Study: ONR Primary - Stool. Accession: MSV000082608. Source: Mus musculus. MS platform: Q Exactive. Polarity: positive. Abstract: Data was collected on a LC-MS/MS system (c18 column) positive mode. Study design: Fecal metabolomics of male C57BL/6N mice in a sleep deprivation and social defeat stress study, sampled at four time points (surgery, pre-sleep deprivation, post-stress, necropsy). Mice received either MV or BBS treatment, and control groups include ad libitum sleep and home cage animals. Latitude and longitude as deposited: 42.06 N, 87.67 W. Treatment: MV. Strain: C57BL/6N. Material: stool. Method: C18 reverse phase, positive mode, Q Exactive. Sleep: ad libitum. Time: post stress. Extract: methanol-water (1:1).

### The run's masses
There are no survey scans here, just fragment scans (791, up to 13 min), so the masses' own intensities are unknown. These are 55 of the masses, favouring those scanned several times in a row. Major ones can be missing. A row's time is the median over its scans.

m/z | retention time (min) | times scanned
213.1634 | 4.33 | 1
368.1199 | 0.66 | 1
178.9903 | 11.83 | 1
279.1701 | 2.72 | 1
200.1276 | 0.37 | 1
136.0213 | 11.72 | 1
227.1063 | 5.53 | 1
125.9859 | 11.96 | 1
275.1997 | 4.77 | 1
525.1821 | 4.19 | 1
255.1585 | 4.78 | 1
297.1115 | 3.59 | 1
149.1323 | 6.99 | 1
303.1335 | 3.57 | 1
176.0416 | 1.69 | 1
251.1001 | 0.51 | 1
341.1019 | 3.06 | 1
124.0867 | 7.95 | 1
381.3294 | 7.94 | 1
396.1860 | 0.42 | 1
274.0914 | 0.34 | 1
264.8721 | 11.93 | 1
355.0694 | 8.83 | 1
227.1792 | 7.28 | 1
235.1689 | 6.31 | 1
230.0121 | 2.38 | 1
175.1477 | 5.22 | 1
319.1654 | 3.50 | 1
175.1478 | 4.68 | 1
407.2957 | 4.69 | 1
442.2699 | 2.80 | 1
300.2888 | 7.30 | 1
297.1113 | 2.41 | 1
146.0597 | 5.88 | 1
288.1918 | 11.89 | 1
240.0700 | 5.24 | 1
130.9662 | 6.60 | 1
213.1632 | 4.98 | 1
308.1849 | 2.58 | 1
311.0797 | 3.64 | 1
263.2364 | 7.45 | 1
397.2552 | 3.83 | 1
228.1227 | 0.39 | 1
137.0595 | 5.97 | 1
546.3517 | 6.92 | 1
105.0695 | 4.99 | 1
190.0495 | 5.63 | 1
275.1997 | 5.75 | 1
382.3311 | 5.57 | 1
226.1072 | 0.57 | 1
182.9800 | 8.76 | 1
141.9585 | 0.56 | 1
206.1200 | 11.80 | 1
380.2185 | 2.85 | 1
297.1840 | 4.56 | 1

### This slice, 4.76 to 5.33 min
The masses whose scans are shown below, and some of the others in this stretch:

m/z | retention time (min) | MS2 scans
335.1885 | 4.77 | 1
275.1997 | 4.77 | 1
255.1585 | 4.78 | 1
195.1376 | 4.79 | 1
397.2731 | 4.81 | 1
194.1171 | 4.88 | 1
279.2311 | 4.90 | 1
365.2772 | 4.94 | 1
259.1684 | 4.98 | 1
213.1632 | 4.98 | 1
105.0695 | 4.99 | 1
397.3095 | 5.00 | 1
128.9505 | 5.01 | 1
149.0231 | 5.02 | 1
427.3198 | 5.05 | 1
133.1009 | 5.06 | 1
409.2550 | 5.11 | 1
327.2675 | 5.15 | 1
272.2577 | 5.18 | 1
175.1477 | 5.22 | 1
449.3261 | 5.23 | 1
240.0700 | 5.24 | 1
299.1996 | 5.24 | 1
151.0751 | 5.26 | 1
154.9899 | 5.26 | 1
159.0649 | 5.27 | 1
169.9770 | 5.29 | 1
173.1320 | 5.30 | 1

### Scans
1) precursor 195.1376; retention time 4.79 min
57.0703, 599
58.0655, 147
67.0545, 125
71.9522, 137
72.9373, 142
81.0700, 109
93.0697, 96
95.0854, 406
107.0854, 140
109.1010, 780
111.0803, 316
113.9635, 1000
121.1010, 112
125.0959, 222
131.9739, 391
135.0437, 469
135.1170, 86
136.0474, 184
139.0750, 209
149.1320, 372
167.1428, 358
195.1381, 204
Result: C12H19O2+; most likely C12H18O2 as [M+H]+. No structure assigned. Estimated probability 0.73.
Peaks: 195.1381 = C12H19O2+ precursor; 167.1428 = C11H19O+; 149.1320 = C11H17+; 139.0750 = C8H11O2+; 135.1170 = C10H15+; 125.0959 = C8H13O+; 121.1010 = C9H13+; 111.0803 = C7H11O+; 109.1010 = C8H13+; 107.0854 = C8H11+; 95.0854 = C7H11+; 93.0697 = C7H9+; 81.0700 = C6H9+; 67.0545 = C5H7+; 57.0703 = C4H9+

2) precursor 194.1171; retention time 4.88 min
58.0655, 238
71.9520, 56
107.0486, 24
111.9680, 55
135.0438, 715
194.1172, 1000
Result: [M]+ of C11H16NO2; a weak lead is (4-carboxyphenyl)methyl-trimethylazanium, C[N+](C)(C)Cc1ccc(C(=O)O)cc1 or something close to it. Estimated probability 0.52.
Peaks: 194.1172 = C11H16NO2+ precursor; 135.0438 = C8H7O2+; 58.0655 = C3H8N+
Chance of each structure for C11H16NO2 [M]+: 50% (4-carboxyphenyl)methyl-trimethylazanium, C[N+](C)(C)Cc1ccc(C(=O)O)cc1; 6% (3-carboxyphenyl)methyl-trimethylazanium, C[N+](C)(C)Cc1cccc(C(=O)O)c1; 44% none of these

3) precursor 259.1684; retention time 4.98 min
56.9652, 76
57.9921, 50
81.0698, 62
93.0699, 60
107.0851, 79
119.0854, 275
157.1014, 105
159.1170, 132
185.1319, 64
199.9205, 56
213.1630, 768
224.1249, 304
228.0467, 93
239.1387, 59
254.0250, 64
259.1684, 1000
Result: Ion formula probably C17H23O2+. Estimated probability 0.61.
Peaks: 259.1684 = C17H23O2+ precursor; 213.1630 = C16H21+; 185.1319 = C14H17+; 159.1170 = C12H15+; 157.1014 = C12H13+; 119.0854 = C9H11+; 107.0851 = C8H11+; 93.0699 = C7H9+; 81.0698 = C6H9+
Chance of each structure: 8% C=C1CCC2C(OC(=O)C23CC3C)C2C(=C)CCC12 as [M+H]+; 6% C=C1C(O)CCC2(C)CC3OC(=O)C4(CC4C)C3CC12 as [M+H-H2O]+; 4% C=C1CCCC2(C)CC3OC(=O)C4(CC4C)C3CC12O as [M+H-H2O]+; 82% none of these

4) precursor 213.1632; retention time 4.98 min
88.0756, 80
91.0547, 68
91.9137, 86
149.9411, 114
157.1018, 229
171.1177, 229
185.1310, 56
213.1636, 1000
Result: Composition C16H21+; not identified further. This scan alone may not settle the call.

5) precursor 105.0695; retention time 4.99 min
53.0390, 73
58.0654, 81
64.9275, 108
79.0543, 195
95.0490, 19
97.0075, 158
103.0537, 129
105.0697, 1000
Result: Composition C8H9+; not identified further. This scan alone may not settle the call.

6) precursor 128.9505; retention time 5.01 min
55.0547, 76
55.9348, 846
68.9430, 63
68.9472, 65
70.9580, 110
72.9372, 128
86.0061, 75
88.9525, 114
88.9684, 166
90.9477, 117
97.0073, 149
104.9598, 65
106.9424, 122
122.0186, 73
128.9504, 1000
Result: Likely inorganic or metal-containing ion. Estimated probability 0.80.

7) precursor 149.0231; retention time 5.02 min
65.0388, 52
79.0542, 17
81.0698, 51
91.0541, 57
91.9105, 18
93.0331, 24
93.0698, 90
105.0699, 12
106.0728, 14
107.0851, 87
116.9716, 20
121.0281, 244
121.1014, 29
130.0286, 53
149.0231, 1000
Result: Composition C8H5O3+; not identified further.

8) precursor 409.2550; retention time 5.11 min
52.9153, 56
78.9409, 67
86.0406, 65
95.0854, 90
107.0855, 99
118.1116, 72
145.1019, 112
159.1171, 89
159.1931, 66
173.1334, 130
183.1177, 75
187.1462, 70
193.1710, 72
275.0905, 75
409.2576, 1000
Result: Ion formula probably C21H38NaO6+. This scan alone may not settle the call.

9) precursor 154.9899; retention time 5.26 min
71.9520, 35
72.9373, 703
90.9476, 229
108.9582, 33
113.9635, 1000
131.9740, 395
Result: Likely inorganic or metal-containing ion. Estimated probability 0.80.

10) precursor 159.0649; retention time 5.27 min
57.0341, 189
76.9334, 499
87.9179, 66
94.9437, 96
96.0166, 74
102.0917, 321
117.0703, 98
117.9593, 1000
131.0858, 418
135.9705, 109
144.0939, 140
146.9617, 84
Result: Likely inorganic or metal-containing ion. This scan alone may not settle the call. Estimated probability 0.78.

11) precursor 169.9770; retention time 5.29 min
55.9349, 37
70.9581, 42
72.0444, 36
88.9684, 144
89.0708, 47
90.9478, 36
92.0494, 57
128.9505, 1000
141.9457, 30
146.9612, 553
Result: Likely inorganic or metal-containing ion. Estimated probability 0.80.

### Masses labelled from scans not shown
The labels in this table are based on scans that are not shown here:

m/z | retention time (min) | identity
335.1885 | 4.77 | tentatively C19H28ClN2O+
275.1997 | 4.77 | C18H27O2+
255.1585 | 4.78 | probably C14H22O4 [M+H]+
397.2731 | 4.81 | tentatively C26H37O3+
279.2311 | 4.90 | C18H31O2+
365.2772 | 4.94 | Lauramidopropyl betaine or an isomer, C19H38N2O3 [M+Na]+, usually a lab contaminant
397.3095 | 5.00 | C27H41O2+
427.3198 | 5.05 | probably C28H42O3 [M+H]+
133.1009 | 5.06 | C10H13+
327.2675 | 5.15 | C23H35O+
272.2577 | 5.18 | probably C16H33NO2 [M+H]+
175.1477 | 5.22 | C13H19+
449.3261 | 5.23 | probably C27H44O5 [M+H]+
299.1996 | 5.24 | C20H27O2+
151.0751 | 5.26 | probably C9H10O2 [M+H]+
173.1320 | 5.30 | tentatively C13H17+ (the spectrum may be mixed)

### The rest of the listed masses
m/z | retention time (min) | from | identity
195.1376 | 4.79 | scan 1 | probably C12H18O2 [M+H]+
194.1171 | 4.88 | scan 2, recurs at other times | tentatively (4-carboxyphenyl)methyl-trimethylazanium or an isomer, C11H16NO2 [M]+, usually a lab contaminant (perhaps background, or a peak's tail)
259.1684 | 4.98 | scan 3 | tentatively C17H23O2+
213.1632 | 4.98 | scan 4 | probably C16H21+
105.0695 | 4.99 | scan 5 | probably C8H9+
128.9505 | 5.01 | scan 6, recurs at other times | probably an inorganic or metal-containing ion (perhaps background, or a peak's tail)
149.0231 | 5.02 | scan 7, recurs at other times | probably C8H5O3+ (perhaps background, or a peak's tail)
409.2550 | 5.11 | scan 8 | tentatively C21H38NaO6+
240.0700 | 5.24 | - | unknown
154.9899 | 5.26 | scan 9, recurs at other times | probably an inorganic or metal-containing ion (perhaps background, or a peak's tail)
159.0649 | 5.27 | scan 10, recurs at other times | probably an inorganic or metal-containing ion (perhaps background, or a peak's tail)
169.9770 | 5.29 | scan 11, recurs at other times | probably an inorganic or metal-containing ion (perhaps background, or a peak's tail)